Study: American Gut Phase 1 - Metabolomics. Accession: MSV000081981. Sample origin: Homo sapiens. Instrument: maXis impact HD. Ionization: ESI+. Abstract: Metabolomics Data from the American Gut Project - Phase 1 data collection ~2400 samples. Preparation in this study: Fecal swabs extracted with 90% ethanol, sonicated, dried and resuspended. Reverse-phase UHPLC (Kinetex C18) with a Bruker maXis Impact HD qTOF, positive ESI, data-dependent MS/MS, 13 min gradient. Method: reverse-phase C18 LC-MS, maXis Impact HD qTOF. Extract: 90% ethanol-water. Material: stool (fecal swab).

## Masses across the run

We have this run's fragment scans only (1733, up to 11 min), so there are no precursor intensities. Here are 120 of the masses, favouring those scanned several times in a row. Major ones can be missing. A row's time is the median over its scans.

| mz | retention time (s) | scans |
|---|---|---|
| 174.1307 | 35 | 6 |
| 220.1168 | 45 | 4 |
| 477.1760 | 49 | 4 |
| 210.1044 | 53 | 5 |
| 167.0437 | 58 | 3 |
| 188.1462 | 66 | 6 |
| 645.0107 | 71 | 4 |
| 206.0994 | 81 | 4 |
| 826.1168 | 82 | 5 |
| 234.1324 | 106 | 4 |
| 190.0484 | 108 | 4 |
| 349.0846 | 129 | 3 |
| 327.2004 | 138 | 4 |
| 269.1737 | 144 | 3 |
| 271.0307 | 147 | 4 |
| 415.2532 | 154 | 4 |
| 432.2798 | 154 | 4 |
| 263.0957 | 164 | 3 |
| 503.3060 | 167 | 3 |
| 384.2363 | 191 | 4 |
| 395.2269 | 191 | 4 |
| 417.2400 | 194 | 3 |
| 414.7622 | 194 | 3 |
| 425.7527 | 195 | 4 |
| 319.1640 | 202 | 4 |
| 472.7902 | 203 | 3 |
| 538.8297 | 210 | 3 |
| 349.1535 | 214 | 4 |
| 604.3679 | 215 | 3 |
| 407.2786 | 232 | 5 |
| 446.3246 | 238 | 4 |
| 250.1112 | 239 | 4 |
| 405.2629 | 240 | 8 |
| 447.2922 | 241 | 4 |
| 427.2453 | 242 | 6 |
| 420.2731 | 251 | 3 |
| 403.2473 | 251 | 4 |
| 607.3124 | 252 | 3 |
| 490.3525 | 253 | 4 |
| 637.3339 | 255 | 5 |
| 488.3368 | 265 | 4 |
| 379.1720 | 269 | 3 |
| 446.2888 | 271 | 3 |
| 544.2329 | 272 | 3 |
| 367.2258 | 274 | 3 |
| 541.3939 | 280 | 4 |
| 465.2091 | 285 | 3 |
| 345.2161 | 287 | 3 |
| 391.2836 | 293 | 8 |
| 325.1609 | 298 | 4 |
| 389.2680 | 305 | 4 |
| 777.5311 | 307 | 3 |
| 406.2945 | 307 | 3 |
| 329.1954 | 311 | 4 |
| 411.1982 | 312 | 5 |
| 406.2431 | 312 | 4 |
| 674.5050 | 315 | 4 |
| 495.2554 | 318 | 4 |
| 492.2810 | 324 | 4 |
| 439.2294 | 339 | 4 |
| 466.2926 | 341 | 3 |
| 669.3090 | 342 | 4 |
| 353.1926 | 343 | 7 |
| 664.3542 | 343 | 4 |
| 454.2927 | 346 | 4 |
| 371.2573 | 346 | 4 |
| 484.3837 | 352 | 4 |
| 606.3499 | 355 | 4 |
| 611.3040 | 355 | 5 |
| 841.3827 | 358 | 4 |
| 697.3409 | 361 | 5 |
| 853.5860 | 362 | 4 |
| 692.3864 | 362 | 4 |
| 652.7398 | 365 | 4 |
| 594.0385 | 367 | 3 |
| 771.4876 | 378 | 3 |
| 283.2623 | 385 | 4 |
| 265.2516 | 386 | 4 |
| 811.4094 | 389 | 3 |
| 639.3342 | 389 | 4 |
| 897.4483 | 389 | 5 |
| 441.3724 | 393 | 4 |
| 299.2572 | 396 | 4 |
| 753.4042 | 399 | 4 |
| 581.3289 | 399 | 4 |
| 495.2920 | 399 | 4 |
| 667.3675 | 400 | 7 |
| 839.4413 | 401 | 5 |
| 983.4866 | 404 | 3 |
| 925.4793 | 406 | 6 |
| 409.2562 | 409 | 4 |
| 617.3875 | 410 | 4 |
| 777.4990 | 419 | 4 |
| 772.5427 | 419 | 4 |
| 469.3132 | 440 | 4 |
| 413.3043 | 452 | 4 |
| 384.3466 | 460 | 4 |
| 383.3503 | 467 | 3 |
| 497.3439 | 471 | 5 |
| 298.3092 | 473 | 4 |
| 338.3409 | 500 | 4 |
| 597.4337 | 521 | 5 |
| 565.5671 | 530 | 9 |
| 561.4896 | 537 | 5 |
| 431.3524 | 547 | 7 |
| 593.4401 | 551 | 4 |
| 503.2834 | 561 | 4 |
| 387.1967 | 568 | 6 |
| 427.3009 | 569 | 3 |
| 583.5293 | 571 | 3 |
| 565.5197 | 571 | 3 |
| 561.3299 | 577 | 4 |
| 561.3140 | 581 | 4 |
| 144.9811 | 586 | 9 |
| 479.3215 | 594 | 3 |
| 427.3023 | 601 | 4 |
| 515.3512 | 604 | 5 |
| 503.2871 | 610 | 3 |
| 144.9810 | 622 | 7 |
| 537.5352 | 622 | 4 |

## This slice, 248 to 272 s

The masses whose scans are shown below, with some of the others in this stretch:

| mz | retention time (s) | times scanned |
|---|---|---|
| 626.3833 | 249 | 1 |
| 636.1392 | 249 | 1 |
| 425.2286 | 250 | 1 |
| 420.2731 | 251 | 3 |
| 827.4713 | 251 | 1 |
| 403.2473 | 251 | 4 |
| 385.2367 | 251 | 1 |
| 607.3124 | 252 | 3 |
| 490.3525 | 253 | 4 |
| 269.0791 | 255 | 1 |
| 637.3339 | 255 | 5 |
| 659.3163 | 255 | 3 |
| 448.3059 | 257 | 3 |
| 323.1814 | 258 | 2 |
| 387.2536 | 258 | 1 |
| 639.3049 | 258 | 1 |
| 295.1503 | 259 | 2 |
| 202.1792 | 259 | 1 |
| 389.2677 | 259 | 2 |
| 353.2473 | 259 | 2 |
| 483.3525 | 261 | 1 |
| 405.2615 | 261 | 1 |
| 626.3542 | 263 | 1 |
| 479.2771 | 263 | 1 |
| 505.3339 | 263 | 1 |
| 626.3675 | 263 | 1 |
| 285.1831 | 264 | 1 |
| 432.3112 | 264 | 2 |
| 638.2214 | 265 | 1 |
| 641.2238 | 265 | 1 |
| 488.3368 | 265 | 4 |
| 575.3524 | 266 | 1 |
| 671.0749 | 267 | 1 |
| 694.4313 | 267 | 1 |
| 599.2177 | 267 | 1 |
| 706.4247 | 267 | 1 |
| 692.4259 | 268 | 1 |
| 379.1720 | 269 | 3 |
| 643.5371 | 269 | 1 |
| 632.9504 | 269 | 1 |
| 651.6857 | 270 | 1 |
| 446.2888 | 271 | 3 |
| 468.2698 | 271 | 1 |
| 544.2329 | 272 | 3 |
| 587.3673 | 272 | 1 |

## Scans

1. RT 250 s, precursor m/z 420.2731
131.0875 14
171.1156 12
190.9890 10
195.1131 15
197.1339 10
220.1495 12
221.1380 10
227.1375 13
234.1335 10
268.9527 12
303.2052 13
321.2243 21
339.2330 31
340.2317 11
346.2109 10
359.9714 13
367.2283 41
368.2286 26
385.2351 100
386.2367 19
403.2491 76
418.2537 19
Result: Ion C24H38NO5+, likely [M+NH4]+ of C24H34O5; structure open. Class: Steroids and steroid derivatives.
Possible structures for C24H34O5 [M+NH4]+ (probability):
  Dehydrocholic acid, CC(CCC(=O)O)C1CCC2C3C(=O)CC4CC(=O)CCC4(C)C3CC(=O)C12C (0.26)
  CC(CCC(=O)O)C1CCC2C3CC(=O)C4CC(=O)CCC4(C)C3CC(=O)C12C (0.04)
  other (0.70)
Annotated peaks:
  403.2491: C24H35O5+ (NH3 lost)
  385.2351: C24H33O4+ (H2O + NH3 lost)
  367.2283: C24H31O3+ (2 H2O + NH3 lost)
  339.2330: C23H31O2+
  234.1335: C10H20NO5+ (C14H18 lost)
  171.1156: C13H15+

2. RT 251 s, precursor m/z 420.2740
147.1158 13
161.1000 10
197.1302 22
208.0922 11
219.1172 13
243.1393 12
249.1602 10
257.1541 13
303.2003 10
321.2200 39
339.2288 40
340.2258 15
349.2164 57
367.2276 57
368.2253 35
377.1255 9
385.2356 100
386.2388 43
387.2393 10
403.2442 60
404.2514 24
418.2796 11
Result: Ion C24H38NO5+, likely [M+NH4]+ of C24H34O5; structure open. Class: Steroids and steroid derivatives.
Annotated peaks:
  385.2356: C24H33O4+ (H2O + NH3 lost)
  367.2276: C24H31O3+ (2 H2O + NH3 lost)
  349.2164: C24H29O2+
  340.2258: C22H30NO2+
  321.2200: C23H29O+
  257.1541: C17H21O2+ (C7H17NO3 lost)
  219.1172: C17H15+
  147.1158: C11H15+

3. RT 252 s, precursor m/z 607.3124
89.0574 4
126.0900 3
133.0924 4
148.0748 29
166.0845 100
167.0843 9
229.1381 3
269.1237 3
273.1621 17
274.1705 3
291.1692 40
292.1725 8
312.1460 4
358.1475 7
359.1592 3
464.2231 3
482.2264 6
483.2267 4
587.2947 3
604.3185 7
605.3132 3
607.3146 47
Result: Tentative composition C33H43N4O7+. Class: Tetrapyrroles and derivatives.
Annotated peaks:
  607.3146: C33H43N4O7+ (precursor)
  482.2264: C26H32N3O6+ (C7H11NO lost)
  291.1692: C16H23N2O3+
  273.1621: C21H21+
  167.0843: C13H11+
  166.0845: C7H10N4O+•
  148.0748: C9H10NO+

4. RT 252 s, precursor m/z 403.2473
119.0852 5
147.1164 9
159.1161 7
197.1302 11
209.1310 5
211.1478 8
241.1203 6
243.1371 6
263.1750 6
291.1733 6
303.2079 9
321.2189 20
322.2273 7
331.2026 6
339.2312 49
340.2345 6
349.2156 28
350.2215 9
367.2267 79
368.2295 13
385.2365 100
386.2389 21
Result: Comes out with scan 1, and the two masses fit one molecule, C24H34O5, as [M+NH4]+ there and [M+H]+ here. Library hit: Dehydrocholic acid; C24H34O5; [M+H]+; CC(CCC(=O)O)C1CCC2C3C(=O)CC4CC(=O)CCC4(C)C3CC(=O)C12C. Belongs to Lipids and lipid-like molecules > Steroids and steroid derivatives.
Annotated peaks:
  385.2365: C24H33O4+ (H2O lost)
  367.2267: C24H31O3+ (2 H2O lost)
  349.2156: C24H29O2+ (3 H2O lost)
  339.2312: C23H31O2+ (CH2O2 + H2O lost)
  321.2189: C23H29O+
  291.1733: C21H23O+
  243.1371: C16H19O2+ (C8H16O3 lost)
  241.1203: C16H17O2+ (C8H18O3 lost)
  211.1478: C16H19+ (C8H16O5 lost)
  209.1310: C16H17+ (C8H18O5 lost)
  159.1161: C12H15+
  147.1164: C11H15+

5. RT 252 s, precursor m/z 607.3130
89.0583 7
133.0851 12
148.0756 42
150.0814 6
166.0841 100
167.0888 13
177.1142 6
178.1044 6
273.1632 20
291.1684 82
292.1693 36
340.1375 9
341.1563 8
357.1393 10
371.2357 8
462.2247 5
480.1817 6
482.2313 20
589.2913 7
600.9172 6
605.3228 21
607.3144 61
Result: Tentative composition C33H43N4O7+. Class: Tetrapyrroles and derivatives. This scan alone may not settle the call.
Annotated peaks:
  607.3144: C33H43N4O7+ (precursor)
  482.2313: C31H32NO4+
  371.2357: C27H31O+
  357.1393: C14H21N4O7+
  340.1375: C16H22NO7+
  291.1684: C16H23N2O3+
  273.1632: C21H21+
  148.0756: C9H10NO+

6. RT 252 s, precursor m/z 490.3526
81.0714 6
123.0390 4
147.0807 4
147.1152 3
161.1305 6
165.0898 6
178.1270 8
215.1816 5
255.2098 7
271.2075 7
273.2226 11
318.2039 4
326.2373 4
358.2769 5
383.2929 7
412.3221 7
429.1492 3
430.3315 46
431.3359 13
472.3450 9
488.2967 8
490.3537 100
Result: Ion formula C29H48NO5+; adduct and structure open.

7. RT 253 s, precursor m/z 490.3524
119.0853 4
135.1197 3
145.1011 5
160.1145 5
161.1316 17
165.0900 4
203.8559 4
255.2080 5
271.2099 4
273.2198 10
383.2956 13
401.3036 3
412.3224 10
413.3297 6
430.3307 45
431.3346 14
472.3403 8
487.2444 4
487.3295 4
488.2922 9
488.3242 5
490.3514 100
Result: Ion C29H48NO5+, likely [M+H]+ of C29H47NO5; structure open. Class: Steroids and steroid derivatives.
Possible structures for C29H47NO5 [M+H]+ (probability):
  CC(=O)OC1CC(CO)CNC12OC1CC3C4CCC5CC(O)CCC5(C)C4CCC3(C)C1C2C (in silico) (0.15)
  CC(=O)OC1CCC2(C)C(CCC3C2CCC2(C)C3CC3OC4(NCC(CO)CC4O)C(C)C32)C1 (in silico) (0.03)
  other (0.82)
Annotated peaks:
  490.3514: C29H48NO5+ (precursor)
  472.3403: C29H46NO4+ (H2O lost)
  430.3307: C27H44NO3+ (C2H4O2 lost)
  413.3297: C27H43NO2+•
  412.3224: C27H42NO2+ (C2H6O3 lost)
  401.3036: C26H41O3+ (C3H7NO2 lost)
  383.2956: C26H39O2+ (C3H9NO3 lost)
  273.2198: C19H29O+
  165.0900: C10H13O2+
  161.1316: C12H17+
  145.1011: C11H13+
  119.0853: C9H11+

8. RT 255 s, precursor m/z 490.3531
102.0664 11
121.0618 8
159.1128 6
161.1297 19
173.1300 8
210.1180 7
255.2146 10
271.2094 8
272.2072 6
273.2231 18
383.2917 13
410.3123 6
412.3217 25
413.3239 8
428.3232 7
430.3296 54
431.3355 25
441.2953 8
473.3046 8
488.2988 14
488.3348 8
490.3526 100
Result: Ion formula C29H48NO5+; adduct and structure open.

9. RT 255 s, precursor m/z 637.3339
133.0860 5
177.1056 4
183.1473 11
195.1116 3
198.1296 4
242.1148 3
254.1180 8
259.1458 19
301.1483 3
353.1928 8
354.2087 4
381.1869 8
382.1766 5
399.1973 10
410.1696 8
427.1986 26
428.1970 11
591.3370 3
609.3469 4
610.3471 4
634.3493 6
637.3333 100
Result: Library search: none. No formula scored well. Small ions: 133.0860 C6H13O3+.

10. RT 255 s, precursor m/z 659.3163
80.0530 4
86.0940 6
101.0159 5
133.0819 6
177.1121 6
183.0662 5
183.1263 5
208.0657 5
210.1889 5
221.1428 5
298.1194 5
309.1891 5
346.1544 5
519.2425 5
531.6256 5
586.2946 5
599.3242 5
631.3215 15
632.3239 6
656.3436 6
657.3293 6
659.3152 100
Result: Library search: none. No formula scored well. Neutral losses: CO to 631.3215.

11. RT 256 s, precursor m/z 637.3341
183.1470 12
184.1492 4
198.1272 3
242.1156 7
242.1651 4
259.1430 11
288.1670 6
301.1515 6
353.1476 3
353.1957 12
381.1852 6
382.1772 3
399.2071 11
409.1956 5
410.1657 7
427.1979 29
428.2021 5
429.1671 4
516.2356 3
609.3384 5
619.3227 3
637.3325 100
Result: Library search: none. No formula scored well. Neutral losses: H2O to 619.3227, CO to 609.3384.

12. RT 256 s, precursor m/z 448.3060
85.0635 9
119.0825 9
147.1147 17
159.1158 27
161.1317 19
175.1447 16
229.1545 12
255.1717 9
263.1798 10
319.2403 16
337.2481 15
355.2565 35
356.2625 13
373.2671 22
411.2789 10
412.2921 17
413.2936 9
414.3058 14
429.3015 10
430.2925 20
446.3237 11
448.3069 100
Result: Ion formula C26H42NO5+; adduct and structure open.

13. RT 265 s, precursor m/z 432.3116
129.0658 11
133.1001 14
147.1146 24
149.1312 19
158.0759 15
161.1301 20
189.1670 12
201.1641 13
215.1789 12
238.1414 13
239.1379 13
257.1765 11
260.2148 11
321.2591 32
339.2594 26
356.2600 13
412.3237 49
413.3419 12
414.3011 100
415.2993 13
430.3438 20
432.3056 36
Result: Ion formula C26H42NO4+; adduct and structure open.

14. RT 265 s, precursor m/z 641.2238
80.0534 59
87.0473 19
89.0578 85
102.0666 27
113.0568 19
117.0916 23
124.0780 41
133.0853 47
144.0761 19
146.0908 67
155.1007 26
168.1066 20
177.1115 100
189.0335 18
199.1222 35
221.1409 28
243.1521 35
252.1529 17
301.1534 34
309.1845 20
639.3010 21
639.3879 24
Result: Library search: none. No formula scored well. Small ions: 144.0761 C5H10N3O2+, 117.0916 C6H13O2+.

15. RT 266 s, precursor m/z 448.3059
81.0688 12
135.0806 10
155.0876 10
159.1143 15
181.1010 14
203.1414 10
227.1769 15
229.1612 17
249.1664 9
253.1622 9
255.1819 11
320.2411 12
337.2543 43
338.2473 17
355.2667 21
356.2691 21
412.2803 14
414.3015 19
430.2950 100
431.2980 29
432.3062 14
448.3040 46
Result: Ion C26H42NO5+, likely [M+H]+ of C26H41NO5; structure open.

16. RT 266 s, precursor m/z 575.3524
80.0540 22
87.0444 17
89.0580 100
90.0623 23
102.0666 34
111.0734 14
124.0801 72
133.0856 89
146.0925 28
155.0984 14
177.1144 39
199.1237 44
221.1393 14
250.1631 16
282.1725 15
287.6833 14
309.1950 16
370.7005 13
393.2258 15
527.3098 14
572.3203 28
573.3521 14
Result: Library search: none. No formula scored well. Small ions: 87.0444 C4H7O2+.

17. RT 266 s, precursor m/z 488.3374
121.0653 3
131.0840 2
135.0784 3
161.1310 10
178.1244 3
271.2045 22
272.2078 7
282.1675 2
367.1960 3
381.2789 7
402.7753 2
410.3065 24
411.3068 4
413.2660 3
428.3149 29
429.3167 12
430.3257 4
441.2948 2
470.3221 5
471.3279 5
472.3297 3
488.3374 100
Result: Ion formula C29H46NO5+; adduct and structure open. This scan alone may not settle the call.
Annotated peaks:
  488.3374: C29H46NO5+ (precursor)
  428.3149: C27H42NO3+ (C2H4O2 lost)
  413.2660: C26H37O4+ (C3H9NO lost)
  410.3065: C27H40NO2+ (C2H6O3 lost)
  381.2789: C26H37O2+ (C3H9NO3 lost)
  271.2045: C19H27O+
  121.0653: C8H9O+

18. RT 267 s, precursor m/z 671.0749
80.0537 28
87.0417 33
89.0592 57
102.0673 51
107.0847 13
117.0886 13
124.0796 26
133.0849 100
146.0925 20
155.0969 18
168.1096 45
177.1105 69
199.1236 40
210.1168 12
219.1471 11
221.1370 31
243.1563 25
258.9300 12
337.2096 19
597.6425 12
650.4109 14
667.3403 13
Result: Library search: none. No formula scored well. Small ions: 107.0847 C8H11+, 89.0592 C4H9O2+.

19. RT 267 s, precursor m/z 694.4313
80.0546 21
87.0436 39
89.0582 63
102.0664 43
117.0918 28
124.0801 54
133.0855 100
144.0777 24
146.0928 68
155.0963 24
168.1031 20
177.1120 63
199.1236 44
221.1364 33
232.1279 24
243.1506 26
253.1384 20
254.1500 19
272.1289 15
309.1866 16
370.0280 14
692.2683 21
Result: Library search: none. No formula scored well. Small ions: 87.0436 C4H7O2+.

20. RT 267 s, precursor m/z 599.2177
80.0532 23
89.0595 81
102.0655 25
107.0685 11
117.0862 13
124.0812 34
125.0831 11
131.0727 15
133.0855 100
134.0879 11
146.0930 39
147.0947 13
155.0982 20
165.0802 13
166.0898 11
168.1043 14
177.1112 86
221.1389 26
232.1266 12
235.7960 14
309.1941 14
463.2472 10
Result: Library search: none. No formula scored well. Small ions: 102.0655 C3H8N3O+, 89.0595 C4H9O2+.

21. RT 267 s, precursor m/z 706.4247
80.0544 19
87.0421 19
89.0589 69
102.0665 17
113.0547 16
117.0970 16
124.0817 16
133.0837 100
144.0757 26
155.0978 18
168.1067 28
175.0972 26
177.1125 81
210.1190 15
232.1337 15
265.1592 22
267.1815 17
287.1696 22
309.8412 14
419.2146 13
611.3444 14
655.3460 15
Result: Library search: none. No formula scored well. Small ions: 144.0757 C5H10N3O2+, 89.0589 C4H9O2+.

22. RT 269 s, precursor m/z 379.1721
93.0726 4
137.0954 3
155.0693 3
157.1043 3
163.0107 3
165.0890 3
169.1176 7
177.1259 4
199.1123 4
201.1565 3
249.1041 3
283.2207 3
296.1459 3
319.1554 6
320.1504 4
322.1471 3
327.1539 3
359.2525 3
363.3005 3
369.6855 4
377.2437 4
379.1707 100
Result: Tentative composition C18H28NaO7+. This scan alone may not settle the call.

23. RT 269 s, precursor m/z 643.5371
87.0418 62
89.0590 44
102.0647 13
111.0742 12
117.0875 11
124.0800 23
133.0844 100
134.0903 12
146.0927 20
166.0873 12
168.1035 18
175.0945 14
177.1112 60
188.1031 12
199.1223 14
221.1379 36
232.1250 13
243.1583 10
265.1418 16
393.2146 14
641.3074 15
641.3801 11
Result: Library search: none. No formula scored well. Small ions: 89.0590 C4H9O2+.

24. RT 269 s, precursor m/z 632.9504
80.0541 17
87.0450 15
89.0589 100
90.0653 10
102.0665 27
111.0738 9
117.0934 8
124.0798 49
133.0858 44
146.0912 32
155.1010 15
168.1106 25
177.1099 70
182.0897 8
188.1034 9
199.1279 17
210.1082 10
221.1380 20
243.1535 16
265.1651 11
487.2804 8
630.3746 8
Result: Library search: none. No formula scored well. Small ions: 146.0912 C5H12N3O2+, 89.0589 C4H9O2+.

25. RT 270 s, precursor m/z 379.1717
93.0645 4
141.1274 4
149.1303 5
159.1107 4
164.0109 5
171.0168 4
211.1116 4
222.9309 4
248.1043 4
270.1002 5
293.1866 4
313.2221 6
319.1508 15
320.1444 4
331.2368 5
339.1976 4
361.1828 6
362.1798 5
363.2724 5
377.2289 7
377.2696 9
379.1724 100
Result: Tentative composition C18H28NaO7+. This scan alone may not settle the call.

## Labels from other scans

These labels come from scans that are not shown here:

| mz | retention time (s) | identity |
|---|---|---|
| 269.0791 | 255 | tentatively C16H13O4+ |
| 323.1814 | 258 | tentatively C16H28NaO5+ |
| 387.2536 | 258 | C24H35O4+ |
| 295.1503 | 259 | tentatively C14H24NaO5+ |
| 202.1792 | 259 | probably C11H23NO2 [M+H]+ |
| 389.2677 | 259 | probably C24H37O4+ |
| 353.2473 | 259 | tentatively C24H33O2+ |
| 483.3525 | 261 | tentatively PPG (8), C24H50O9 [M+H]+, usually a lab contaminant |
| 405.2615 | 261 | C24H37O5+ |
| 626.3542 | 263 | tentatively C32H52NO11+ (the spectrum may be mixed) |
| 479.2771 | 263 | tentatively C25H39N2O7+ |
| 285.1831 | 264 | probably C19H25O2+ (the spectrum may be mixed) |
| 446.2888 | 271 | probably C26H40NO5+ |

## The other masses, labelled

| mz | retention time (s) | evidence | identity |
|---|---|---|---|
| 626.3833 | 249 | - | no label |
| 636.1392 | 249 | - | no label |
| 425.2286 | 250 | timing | probably [M+Na]+ of the molecule that gives 403.2473 (putatively Dehydrocholic acid) |
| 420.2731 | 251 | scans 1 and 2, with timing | probably [M+NH4]+ of the molecule that gives 403.2473 (putatively Dehydrocholic acid) |
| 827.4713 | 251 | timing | probably [2M+Na]+ of the molecule that gives 403.2473 (putatively Dehydrocholic acid) |
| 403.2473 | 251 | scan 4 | putatively Dehydrocholic acid, C24H34O5 [M+H]+ |
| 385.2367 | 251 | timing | probably [M+H-H2O]+ of the molecule that gives 403.2473 (putatively Dehydrocholic acid) |
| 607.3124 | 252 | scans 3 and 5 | tentatively C33H43N4O7+ |
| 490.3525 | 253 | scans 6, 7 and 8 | probably C29H47NO5 [M+H]+ |
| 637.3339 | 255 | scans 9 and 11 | no label |
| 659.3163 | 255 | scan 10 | no label |
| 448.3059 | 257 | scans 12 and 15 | probably C26H41NO5 [M+H]+ |
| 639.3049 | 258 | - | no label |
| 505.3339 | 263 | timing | probably [M+Na]+ of the molecule that gives 483.3525 (tentatively PPG (8)), usually a lab contaminant |
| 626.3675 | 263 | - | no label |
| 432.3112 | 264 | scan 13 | probably C26H42NO4+ |
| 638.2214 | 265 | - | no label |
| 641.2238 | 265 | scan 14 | no label |
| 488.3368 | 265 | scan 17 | probably C29H46NO5+ |
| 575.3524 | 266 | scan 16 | no label |
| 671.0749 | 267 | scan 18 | no label |
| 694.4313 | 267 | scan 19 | no label |
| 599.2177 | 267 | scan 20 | no label |
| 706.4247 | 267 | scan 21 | no label |
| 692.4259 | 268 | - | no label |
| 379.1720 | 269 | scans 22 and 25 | tentatively C18H28NaO7+ |
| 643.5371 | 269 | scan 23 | no label |
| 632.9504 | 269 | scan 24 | no label |
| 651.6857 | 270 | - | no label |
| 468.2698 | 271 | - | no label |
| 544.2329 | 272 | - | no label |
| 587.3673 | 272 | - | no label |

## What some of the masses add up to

- At 251 s, 5 masses probably come from one molecule, putatively Dehydrocholic acid (C24H34O5): 403.2473 [M+H]+, 425.2286 [M+Na]+, 420.2731 [M+NH4]+, 385.2367 [M+H-H2O]+ and 827.4713 [2M+Na]+.
- At 261 s, 2 masses probably come from one molecule, tentatively PPG (8) (C24H50O9), usually a lab contaminant: 483.3525 [M+H]+ and 505.3339 [M+Na]+.